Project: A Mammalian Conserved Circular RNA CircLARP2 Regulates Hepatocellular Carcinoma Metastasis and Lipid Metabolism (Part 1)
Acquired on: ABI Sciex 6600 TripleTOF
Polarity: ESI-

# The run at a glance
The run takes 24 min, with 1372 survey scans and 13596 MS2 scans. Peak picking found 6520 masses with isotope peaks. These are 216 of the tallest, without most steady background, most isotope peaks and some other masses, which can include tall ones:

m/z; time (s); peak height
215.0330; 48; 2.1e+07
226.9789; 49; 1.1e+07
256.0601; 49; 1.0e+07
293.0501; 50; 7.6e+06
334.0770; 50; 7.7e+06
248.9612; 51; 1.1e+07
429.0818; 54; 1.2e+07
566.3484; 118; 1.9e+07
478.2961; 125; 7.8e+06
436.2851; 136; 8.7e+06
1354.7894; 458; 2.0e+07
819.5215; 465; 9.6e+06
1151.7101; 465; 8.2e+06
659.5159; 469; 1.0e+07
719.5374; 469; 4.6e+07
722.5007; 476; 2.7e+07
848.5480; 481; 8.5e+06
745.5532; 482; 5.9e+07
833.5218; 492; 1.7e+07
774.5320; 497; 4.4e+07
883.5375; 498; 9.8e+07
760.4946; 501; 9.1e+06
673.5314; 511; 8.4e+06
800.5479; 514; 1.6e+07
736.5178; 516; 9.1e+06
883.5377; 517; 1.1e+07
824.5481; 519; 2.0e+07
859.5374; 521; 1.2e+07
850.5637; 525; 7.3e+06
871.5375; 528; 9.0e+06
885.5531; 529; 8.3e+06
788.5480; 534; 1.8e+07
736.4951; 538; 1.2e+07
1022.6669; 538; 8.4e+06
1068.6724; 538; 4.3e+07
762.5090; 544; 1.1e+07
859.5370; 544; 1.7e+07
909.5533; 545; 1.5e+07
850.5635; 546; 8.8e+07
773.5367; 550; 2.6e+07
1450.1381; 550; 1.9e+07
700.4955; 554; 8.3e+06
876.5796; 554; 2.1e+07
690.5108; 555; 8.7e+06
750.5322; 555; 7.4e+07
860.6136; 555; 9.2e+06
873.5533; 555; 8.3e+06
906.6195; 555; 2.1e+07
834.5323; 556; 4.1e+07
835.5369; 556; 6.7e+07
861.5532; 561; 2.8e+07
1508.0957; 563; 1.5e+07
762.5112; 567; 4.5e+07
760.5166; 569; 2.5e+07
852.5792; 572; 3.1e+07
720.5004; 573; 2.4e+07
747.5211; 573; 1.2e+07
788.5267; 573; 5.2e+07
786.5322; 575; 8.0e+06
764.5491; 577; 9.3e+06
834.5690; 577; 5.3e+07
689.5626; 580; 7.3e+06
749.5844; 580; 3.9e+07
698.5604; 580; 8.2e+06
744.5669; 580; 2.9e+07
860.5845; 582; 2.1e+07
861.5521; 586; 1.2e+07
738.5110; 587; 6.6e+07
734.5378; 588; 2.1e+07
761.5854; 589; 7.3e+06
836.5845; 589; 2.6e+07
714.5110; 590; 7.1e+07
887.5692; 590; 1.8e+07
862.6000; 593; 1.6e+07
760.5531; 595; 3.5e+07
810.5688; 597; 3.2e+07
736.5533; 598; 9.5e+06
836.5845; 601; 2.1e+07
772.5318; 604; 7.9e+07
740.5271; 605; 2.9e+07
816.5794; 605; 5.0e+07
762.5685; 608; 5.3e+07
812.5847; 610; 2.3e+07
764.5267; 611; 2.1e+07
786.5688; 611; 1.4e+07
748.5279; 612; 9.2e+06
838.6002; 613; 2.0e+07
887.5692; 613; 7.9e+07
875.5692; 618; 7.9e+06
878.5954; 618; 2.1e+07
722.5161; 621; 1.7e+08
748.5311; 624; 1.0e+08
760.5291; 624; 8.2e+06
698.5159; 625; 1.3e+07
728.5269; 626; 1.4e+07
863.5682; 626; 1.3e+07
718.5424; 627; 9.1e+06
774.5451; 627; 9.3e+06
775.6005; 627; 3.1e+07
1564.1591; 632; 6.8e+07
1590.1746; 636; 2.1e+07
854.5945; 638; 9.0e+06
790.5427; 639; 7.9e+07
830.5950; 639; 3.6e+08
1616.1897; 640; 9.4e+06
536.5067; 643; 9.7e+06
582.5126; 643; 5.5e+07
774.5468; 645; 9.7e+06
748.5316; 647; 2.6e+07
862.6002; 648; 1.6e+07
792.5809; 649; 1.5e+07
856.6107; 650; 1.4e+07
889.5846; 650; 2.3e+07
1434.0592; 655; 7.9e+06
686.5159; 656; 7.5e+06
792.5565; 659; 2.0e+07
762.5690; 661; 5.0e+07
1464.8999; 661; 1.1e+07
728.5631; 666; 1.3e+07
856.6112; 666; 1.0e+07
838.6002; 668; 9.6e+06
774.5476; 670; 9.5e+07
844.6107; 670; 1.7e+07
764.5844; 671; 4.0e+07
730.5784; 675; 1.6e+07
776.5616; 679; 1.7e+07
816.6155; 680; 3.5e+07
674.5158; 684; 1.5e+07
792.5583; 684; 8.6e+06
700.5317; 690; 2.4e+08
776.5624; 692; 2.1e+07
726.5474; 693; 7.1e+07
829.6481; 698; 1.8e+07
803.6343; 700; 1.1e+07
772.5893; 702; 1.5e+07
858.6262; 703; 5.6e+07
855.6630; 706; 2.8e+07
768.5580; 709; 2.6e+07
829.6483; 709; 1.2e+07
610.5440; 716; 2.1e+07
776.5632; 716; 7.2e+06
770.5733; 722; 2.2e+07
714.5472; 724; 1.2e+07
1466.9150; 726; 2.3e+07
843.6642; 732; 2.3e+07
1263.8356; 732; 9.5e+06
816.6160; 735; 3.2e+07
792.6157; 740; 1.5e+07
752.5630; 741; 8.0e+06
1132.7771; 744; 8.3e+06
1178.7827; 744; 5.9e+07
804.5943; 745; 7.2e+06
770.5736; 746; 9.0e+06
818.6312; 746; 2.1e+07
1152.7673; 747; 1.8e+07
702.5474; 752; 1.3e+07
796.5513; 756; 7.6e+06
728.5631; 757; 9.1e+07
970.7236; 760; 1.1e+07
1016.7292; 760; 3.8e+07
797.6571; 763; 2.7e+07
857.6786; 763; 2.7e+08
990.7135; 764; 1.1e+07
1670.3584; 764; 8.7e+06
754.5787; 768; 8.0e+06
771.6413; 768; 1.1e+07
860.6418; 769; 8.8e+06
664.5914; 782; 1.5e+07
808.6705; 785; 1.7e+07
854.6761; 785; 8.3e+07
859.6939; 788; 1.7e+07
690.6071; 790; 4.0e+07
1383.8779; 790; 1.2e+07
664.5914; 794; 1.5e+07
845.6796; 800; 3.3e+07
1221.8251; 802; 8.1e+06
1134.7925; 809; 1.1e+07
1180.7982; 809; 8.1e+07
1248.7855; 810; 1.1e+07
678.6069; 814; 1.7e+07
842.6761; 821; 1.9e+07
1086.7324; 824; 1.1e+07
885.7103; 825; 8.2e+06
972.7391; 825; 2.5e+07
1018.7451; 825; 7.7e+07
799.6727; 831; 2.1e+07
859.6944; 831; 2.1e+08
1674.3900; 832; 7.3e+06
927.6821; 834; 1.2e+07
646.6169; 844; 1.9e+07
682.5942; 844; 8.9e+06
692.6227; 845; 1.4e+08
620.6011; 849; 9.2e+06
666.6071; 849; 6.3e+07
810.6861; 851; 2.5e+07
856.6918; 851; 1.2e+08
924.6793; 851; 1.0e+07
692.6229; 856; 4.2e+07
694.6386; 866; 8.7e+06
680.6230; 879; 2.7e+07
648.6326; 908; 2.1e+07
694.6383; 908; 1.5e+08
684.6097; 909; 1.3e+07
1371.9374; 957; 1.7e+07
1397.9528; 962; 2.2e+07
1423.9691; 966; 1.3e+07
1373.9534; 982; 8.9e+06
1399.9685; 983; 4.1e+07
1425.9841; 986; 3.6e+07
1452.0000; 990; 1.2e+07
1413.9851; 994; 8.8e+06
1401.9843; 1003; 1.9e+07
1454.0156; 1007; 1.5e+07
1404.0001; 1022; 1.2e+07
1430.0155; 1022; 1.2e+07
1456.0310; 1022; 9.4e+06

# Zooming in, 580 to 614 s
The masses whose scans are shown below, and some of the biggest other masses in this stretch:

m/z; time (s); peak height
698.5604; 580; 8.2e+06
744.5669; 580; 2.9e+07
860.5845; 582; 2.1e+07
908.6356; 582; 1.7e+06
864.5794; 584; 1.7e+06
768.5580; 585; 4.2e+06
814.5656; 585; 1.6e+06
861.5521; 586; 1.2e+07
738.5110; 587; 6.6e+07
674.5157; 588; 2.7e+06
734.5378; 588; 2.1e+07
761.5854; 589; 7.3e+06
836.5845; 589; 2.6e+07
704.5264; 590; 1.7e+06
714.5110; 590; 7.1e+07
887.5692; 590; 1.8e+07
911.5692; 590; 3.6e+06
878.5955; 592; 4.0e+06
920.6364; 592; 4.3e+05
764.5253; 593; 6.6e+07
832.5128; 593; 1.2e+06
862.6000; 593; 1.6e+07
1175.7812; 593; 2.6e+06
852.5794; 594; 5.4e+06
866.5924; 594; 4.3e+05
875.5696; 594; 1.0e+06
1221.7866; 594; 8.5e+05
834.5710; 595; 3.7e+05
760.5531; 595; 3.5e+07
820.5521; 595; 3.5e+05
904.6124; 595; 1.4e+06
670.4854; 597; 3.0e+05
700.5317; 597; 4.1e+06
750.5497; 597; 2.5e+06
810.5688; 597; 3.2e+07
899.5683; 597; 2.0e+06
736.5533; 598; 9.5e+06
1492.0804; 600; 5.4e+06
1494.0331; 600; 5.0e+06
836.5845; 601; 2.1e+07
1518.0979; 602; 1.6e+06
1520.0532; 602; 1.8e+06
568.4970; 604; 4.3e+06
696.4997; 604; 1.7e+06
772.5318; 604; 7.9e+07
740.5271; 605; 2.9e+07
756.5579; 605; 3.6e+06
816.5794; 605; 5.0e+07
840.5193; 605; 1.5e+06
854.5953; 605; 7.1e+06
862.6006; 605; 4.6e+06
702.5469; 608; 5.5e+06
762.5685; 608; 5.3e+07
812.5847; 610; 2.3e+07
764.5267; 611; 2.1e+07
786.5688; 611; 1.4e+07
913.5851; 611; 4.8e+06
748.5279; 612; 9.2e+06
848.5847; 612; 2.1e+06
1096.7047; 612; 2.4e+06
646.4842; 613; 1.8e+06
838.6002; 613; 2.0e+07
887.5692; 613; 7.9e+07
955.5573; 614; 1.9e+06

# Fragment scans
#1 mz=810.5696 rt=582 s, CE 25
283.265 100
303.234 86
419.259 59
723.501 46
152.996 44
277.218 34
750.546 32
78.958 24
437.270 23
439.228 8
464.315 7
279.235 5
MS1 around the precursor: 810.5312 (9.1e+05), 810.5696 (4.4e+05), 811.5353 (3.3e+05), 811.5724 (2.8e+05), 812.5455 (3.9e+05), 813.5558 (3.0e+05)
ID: C45H81NO9P-; most likely C44H80NO7P as [M+HCOO]-. No structure assigned. (p = 0.89) Likely class: Glycerophospholipids. This scan alone may not settle the call. The spectrum may be mixed.
Peak assignments:
750.546 C43H77NO7P-
723.501 C41H72O8P-
464.315 C23H47NO6P-
439.228 C23H36O6P-
437.270 C21H42O7P-
419.259 C21H40O6P-
303.234 C20H31O2-
283.265 C18H35O2-
279.235 C18H31O2-
277.218 C18H29O2-
152.996 C3H6O5P-
78.958 O3P-

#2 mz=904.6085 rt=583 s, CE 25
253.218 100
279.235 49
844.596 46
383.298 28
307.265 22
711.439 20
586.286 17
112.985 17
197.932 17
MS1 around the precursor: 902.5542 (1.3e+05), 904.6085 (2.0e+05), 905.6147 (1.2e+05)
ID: C51H87NO10P-; most likely C50H86NO8P as [M+HCOO]-. No structure assigned. (p = 0.89). Likely class: Glycerophospholipids. This scan alone may not settle the call.
Peak assignments:
383.298 C26H39O2-
307.265 C20H35O2-
253.218 C16H29O2-

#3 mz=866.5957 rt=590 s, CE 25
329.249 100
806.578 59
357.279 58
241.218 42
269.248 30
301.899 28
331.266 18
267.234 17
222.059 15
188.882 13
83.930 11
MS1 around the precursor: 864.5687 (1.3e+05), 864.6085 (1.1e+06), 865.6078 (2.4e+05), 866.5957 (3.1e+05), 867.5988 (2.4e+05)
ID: PC 39:5, C47H84NO8P, [M+HCOO]-; phosphatidylcholine by its class-specific fragments.
Peak assignments:
331.266 C22H35O2-
329.249 C22H33O2-
267.234 C17H31O2-
241.218 C15H29O2-

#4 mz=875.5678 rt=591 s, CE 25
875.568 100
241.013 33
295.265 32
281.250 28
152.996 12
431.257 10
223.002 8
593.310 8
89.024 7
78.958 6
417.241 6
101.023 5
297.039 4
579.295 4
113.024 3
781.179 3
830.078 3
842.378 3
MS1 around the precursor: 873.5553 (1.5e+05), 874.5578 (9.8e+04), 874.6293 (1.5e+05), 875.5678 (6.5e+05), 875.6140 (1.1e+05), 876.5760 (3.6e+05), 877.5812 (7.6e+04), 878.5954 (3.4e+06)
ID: The fragments point to phosphatidylinositol: PI 18:1_19:1, C46H85O13P, [M-H]-. Chain lengths come from the fragments; sn-positions and double-bond positions are open.
Peak assignments:
875.568 C46H84O13P- precursor
593.310 C28H50O11P-
579.295 C27H48O11P-
297.039 C9H14O9P-
295.265 C19H35O2-
281.250 C18H33O2-
241.013 C6H10O8P-
223.002 C6H8O7P-
152.996 C3H6O5P-

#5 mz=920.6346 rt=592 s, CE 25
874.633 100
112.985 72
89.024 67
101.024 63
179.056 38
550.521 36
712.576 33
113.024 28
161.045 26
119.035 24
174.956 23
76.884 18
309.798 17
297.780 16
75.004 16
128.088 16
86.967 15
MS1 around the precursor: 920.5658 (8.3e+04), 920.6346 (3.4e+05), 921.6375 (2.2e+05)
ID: Composition C48H90NO15-; not identified further. (p = 0.92). Likely class: Sphingolipids.
Peak assignments:
712.576 C41H78NO8-
550.521 C35H68NO3-
179.056 C6H11O6-
161.045 C6H9O5-
119.035 C4H7O4-
113.024 C5H5O3-
101.024 C4H5O3-
89.024 C3H5O3-

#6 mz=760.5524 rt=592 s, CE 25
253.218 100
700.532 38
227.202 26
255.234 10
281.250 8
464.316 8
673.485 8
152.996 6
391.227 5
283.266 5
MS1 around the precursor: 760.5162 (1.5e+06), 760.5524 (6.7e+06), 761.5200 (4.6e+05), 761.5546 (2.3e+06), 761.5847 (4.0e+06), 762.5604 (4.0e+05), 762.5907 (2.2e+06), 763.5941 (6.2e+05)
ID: C41H79NO9P-; most likely C40H78NO7P as [M+HCOO]-. No structure assigned. (p = 0.89). Likely class: Glycerophospholipids.
Peak assignments:
700.532 C39H75NO7P-
673.485 C37H70O8P-
464.316 C23H47NO6P-
391.227 C19H36O6P-
283.266 C18H35O2-
281.250 C18H33O2-
255.234 C16H31O2-
253.218 C16H29O2-
227.202 C14H27O2-
152.996 C3H6O5P-

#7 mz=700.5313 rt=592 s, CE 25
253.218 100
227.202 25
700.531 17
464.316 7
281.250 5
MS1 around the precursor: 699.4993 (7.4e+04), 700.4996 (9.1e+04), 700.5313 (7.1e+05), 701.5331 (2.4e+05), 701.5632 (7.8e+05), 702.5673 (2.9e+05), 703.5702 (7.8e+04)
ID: Comes out with scan 6, whose fragments include this mass, so it may be a piece broken off in the ion source. Without that clue: Composition C39H75NO7P-; not identified further. (p = 1.00). Likely class: Glycerophospholipids.
Peak assignments:
700.531 C39H75NO7P- precursor
464.316 C23H47NO6P-
281.250 C18H33O2-
253.218 C16H29O2-
227.202 C14H27O2-

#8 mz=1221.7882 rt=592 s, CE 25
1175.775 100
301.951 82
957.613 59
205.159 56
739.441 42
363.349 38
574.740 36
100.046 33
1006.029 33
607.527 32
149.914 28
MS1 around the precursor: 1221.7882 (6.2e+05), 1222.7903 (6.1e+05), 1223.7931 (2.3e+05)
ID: Tentative composition C74H109O14-. Some main peaks are unassigned, so the spectrum may be mixed.

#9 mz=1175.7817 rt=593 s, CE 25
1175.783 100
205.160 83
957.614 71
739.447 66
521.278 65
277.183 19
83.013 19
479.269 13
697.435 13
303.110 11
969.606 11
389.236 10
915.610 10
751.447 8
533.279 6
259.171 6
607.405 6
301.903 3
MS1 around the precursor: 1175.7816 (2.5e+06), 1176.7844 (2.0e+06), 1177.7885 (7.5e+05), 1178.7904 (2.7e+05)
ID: Tentative: Antioxidant 1010 (C73H108O12, [M-H]-), C(COC(=O)CCc1cc(C(C)(C)C)c(O)c(C(C)(C)C)c1)(COC(=O)CCc1cc(C(C)(C)C)c(O)c(C(C)(C)C)c1)(COC(=O)CCc1cc(C(C)(C)C)c(O)c(C(C)(C)C)c1)COC(=O)CCc1cc(C(C)(C)C)c(O)c(C(C)(C)C)c1, or a close isomer.
Peak assignments:
1175.783 C73H107O12- precursor
957.614 C58H85O11-
751.447 C44H63O10-
739.447 C43H63O10-
697.435 C41H61O9-
277.183 C17H25O3-
205.160 C14H21O-

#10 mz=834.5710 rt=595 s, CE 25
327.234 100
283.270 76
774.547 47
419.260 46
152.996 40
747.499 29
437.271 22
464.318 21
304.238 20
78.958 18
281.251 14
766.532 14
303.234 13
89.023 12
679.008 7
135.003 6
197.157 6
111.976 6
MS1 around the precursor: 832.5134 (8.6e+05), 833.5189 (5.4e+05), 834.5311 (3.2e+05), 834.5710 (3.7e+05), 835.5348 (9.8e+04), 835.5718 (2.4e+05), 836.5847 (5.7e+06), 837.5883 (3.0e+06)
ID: Composition C47H81NO9P-; not identified further. (p = 0.95). Likely class: Glycerophospholipids.
Peak assignments:
774.547 C45H77NO7P-
747.499 C43H72O8P-
464.318 C30H42NO3-
437.271 C28H37O4-
419.260 C28H35O3-
327.234 C22H31O2-
303.234 C20H31O2-
152.996 C3H6O5P-

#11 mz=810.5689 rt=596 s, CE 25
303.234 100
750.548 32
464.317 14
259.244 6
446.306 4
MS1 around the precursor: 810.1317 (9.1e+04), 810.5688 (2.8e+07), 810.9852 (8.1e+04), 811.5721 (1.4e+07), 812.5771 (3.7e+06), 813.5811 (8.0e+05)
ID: Tentatively the lipid PC O-36:5 (C44H80NO7P, [M+HCOO]-). (p = 0.54).
Peak assignments:
750.548 C43H77NO7P-
464.317 C23H47NO6P-
446.306 C23H45NO5P-
303.234 C20H31O2-
259.244 C19H31-

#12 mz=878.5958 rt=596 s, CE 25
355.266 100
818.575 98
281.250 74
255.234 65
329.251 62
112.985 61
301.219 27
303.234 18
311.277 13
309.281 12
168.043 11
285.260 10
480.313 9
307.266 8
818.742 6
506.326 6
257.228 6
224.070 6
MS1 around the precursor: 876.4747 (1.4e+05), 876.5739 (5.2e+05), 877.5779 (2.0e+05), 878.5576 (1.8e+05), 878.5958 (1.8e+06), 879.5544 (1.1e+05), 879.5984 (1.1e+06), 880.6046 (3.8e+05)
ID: phosphatidylcholine; PC 40:6; C48H84NO8P; [M+HCOO]-.
Peak assignments:
818.575 C47H81NO8P-
506.326 C25H49NO7P-
480.313 C30H42NO4-
355.266 C24H35O2-
329.251 C22H33O2-
309.281 C20H37O2-
307.266 C20H35O2-
303.234 C20H31O2-
285.260 C21H33-
281.250 C18H33O2-
257.228 C19H29-
255.234 C16H31O2-
224.070 C7H15NO5P-
168.043 C4H11NO4P-

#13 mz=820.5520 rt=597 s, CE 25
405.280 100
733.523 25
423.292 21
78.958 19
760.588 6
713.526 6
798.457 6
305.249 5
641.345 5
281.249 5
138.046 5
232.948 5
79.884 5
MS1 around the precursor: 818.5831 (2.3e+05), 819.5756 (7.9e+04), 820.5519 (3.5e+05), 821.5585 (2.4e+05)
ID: Tentatively the lipid PS O-40:6 (C46H80NO9P, [M-H]-). (p = 0.52).
Peak assignments:
423.292 C28H39O3-
405.280 C21H42O5P-
305.249 C20H33O2-
281.249 C18H33O2-

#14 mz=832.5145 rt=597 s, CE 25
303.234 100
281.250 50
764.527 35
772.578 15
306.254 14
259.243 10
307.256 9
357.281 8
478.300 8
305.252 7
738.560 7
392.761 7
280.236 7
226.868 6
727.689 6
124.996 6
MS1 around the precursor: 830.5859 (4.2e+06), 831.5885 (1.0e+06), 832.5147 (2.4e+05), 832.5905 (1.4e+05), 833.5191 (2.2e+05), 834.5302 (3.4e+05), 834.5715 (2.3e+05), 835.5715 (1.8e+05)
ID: Likely the lipid PE 38:5 (C43H76NO8P, [M-H+HCOONa]-). Another ion of the same compound would help confirm this. (p = 0.89).
Peak assignments:
764.527 C43H75NO8P-
357.281 C24H37O2-
303.234 C20H31O2-
281.250 C18H33O2-
259.243 C19H31-

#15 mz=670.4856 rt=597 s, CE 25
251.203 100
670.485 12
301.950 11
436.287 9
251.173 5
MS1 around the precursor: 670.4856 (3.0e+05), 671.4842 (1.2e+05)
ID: Likely the lipid PE O-32:3 (C37H70NO7P, [M-H]-). This scan alone may not settle the call. (p = 0.76).
Peak assignments:
670.485 C37H69NO7P- precursor
251.203 C16H27O2-

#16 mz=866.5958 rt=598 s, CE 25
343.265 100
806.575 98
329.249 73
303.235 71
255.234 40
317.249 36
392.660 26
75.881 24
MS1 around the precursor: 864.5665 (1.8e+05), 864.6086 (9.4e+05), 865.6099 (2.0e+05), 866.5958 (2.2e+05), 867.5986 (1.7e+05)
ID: PC 16:0_23:5, C47H84NO8P, [M+HCOO]-; phosphatidylcholine by its class-specific fragments.
Peak assignments:
806.575 C46H81NO8P-
343.265 C23H35O2-
329.249 C22H33O2-
317.249 C21H33O2-
303.235 C20H31O2-
255.234 C16H31O2-

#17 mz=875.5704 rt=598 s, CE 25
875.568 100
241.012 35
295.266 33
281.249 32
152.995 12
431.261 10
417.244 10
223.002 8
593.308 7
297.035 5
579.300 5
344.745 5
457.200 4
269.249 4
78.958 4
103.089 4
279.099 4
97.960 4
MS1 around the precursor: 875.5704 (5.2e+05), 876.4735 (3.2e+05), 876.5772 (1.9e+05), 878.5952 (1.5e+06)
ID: Lipid: PI 18:1_19:1 (C46H85O13P, [M-H]-).
Peak assignments:
875.568 C46H84O13P- precursor
457.200 C22H34O8P-
431.261 C29H35O3-
417.244 C21H38O6P-
295.266 C19H35O2-
281.249 C18H33O2-
269.249 C17H33O2-
241.012 C6H10O8P-
223.002 C6H8O7P-
78.958 O3P-

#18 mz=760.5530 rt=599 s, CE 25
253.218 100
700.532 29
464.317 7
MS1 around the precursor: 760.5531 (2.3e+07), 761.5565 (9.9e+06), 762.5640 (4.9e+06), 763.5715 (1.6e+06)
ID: Tentatively the lipid PC O-32:2 (C40H78NO7P, [M+HCOO]-). (p = 0.56).
Peak assignments:
700.532 C39H75NO7P-
464.317 C23H47NO6P-
253.218 C16H29O2-

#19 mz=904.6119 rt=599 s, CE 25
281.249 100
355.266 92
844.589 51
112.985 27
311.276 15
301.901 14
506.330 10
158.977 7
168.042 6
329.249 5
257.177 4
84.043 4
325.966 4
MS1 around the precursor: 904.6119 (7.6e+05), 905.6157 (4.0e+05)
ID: PC 18:1_24:6, C50H86NO8P, [M+HCOO]-; phosphatidylcholine by its class-specific fragments.
Peak assignments:
844.589 C49H83NO8P-
506.330 C32H44NO4-
355.266 C24H35O2-
329.249 C22H33O2-
311.276 C23H35-
281.249 C18H33O2-
257.177 C14H25O4-

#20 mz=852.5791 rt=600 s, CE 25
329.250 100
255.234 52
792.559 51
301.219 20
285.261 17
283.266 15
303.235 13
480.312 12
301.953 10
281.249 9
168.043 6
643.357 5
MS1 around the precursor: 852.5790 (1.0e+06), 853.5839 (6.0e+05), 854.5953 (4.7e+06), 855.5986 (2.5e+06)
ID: The fragments point to phosphatidylcholine: PC 16:0_22:5, C46H82NO8P, [M+HCOO]-. Chain lengths come from the fragments; sn-positions and double-bond positions are open.
Peak assignments:
792.559 C45H79NO8P-
480.312 C23H47NO7P-
329.250 C22H33O2-
303.235 C20H31O2-
301.219 C20H29O2-
283.266 C18H35O2-
281.249 C18H33O2-
255.234 C16H31O2-
168.043 C4H11NO4P-

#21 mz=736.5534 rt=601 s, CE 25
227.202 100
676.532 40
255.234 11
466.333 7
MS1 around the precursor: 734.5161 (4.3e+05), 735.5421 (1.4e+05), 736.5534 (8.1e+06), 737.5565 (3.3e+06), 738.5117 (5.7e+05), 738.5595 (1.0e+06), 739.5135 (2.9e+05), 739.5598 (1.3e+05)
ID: Likely the lipid PC O-30:0 (C38H78NO7P, [M+HCOO]-). (p = 0.71).
Peak assignments:
676.532 C37H75NO7P-
466.333 C23H49NO6P-
255.234 C16H31O2-
227.202 C14H27O2-

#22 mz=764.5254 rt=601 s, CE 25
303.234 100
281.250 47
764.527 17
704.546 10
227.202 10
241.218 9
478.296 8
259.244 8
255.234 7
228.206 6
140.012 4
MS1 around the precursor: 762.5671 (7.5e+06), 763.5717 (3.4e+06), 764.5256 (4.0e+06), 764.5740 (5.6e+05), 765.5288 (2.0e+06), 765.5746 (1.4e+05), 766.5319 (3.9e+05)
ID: Appears at about the same time as scan 14, and together they fit one molecule, C43H76NO8P, as [M-H+HCOONa]- there and [M-H]- here. [M-H]- of PE 18:1_20:4, C43H76NO8P (rule-based lipid annotation). Chain lengths come from the fragments; sn-positions and double-bond positions are open.
Peak assignments:
764.527 C43H75NO8P- precursor
478.296 C23H45NO7P-
303.234 C20H31O2-
281.250 C18H33O2-
259.244 C19H31-
255.234 C16H31O2-
241.218 C15H29O2-
227.202 C14H27O2-
140.012 C2H7NO4P-

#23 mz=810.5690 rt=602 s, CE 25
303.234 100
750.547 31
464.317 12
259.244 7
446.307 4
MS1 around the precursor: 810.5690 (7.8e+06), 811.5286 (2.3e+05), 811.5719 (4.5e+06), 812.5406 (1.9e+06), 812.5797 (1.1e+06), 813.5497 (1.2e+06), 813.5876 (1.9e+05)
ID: Tentatively the lipid PC O-36:5 (C44H80NO7P, [M+HCOO]-). (p = 0.54).
Peak assignments:
750.547 C43H77NO7P-
464.317 C23H47NO6P-
303.234 C20H31O2-
259.244 C19H31-

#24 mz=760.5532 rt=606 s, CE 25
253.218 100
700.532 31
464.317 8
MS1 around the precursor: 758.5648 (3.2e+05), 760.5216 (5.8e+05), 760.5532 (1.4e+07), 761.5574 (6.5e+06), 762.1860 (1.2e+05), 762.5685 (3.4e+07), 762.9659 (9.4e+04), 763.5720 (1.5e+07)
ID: Tentatively the lipid PC O-32:2 (C40H78NO7P, [M+HCOO]-). (p = 0.56).
Peak assignments:
700.532 C39H75NO7P-
464.317 C23H47NO6P-
253.218 C16H29O2-

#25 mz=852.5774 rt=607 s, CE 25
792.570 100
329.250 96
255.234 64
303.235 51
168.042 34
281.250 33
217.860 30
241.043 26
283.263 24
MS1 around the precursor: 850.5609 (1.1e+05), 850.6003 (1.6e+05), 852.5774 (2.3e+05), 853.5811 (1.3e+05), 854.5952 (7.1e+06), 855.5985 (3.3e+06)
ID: Tentatively the lipid PC 38:5 (C46H82NO8P, [M+HCOO]-). (p = 0.52).
Peak assignments:
792.570 C46H81O8P-•
329.250 C22H33O2-
303.235 C20H31O2-
281.250 C18H33O2-
255.234 C16H31O2-

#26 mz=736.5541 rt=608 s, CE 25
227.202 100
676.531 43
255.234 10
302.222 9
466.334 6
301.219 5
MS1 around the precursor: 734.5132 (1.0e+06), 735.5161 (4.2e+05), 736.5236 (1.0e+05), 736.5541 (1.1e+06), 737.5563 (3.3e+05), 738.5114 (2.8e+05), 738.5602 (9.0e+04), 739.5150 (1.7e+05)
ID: Likely the lipid PC O-30:0 (C38H78NO7P, [M+HCOO]-). (p = 0.70).
Peak assignments:
676.531 C37H75NO7P-
301.219 C20H29O2-
255.234 C16H31O2-
227.202 C14H27O2-

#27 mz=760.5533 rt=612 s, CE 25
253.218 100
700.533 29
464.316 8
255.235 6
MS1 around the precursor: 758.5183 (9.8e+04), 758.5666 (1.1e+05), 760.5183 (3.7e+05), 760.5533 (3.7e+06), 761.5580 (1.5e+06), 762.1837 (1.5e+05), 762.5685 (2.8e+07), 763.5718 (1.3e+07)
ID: C41H79NO9P-; most likely C40H78NO7P as [M+HCOO]-. No structure assigned. (p = 0.90).
Peak assignments:
700.533 C39H75NO7P-
464.316 C23H47NO6P-
255.235 C16H31O2-
253.218 C16H29O2-

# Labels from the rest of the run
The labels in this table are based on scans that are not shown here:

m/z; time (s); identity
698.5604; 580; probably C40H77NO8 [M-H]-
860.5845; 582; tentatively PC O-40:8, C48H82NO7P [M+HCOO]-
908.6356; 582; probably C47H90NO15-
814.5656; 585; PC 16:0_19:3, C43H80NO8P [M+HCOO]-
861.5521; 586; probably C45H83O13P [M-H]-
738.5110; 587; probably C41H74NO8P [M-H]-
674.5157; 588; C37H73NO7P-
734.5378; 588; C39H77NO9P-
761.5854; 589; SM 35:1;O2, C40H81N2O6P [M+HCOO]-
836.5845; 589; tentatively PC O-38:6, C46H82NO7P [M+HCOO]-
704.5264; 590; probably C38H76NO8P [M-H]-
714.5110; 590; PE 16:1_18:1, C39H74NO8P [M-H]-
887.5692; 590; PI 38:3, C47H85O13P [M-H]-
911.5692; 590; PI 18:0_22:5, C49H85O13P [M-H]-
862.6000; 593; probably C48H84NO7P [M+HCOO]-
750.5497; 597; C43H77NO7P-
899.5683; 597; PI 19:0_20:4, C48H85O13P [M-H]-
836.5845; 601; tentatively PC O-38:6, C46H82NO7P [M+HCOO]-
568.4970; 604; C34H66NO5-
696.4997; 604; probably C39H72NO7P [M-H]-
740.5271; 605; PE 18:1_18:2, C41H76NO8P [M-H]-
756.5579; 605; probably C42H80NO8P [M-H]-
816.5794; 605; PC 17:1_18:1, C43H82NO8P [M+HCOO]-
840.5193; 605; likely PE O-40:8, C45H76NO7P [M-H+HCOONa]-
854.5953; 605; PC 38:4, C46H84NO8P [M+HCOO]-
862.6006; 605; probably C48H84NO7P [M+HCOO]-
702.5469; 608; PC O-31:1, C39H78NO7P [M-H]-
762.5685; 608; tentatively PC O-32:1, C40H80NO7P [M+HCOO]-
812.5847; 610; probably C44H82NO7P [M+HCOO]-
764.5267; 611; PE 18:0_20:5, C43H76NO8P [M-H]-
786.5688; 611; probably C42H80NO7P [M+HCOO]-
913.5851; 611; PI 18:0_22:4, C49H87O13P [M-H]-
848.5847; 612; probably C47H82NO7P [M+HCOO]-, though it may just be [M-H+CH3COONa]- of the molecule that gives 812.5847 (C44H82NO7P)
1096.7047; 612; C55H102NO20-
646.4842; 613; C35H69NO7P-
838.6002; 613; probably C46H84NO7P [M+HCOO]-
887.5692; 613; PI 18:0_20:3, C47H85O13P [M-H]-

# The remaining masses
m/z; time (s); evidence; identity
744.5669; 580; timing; probably [M+HCOO]- of the molecule that gives 698.5604 (C40H77NO8)
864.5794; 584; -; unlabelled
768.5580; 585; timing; probably [M-H]- of the molecule that gives 814.5656 (PC 16:0_19:3)
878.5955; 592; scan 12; PC 40:6, C48H84NO8P [M+HCOO]-
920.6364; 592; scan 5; C48H90NO15-
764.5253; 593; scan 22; PE 18:1_20:4, C43H76NO8P [M-H]-
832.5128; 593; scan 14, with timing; probably [M-H+HCOONa]- of the molecule that gives 764.5253 (PE 18:1_20:4)
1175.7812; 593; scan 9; tentatively Antioxidant 1010 or an isomer, C73H108O12 [M-H]-, usually a lab contaminant
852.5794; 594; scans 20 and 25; PC 16:0_22:5, C46H82NO8P [M+HCOO]-
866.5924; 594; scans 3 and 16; PC 39:5, C47H84NO8P [M+HCOO]-
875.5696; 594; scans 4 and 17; PI 18:1_19:1, C46H85O13P [M-H]-
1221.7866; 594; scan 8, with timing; probably [M+HCOO]- of the molecule that gives 1175.7812 (tentatively Antioxidant 1010 or an isomer), usually a lab contaminant
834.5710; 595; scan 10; C47H81NO9P-
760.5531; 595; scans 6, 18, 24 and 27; tentatively PC O-32:2, C40H78NO7P [M+HCOO]-
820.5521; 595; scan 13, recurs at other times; tentatively PS O-40:6, C46H80NO9P [M-H]- (perhaps background, or a peak's tail)
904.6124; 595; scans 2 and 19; PC 18:1_24:6, C50H86NO8P [M+HCOO]-
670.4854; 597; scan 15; likely PE O-32:3, C37H70NO7P [M-H]-
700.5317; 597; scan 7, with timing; C39H75NO7P-, probably an in-source fragment of the molecule that gives 760.5531 (tentatively PC O-32:2)
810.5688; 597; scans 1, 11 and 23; tentatively PC O-36:5, C44H80NO7P [M+HCOO]-
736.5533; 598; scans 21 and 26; likely PC O-30:0, C38H78NO7P [M+HCOO]-
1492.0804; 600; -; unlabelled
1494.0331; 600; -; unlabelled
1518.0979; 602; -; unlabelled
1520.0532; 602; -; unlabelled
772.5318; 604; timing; probably [M-H]- of the molecule that gives 840.5193 (likely PE O-40:8)
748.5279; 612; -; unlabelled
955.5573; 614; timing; probably [M-H+HCOONa]- of the molecule that gives 887.5692 (PI 18:0_20:3)

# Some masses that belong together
- At 580 s, 2 masses probably come from one molecule, C40H77NO8: 698.5604 [M-H]- and 744.5669 [M+HCOO]-.
- At 585 s, 2 masses probably come from one molecule, PC 16:0_19:3 (C43H80NO8P): 814.5656 [M+HCOO]- and 768.5580 [M-H]-.
- At 593 s, 2 masses probably come from one molecule, PE 18:1_20:4 (C43H76NO8P): 764.5253 [M-H]- and 832.5128 [M-H+HCOONa]-.
- At 593 s, 2 masses probably come from one molecule, tentatively Antioxidant 1010 or an isomer (C73H108O12), usually a lab contaminant: 1175.7812 [M-H]- and 1221.7866 [M+HCOO]-.
- At 595 s, 2 masses probably come from one molecule, tentatively PC O-32:2 (C40H78NO7P): 760.5531 [M+HCOO]- and 700.5317 fragment.
- At 605 s, 2 masses probably come from one molecule, likely PE O-40:8 (C45H76NO7P): 840.5193 [M-H+HCOONa]- and 772.5318 [M-H]-.
- At 613 s, 2 masses probably come from one molecule, PI 18:0_20:3 (C47H85O13P): 887.5692 [M-H]- and 955.5573 [M-H+HCOONa]-.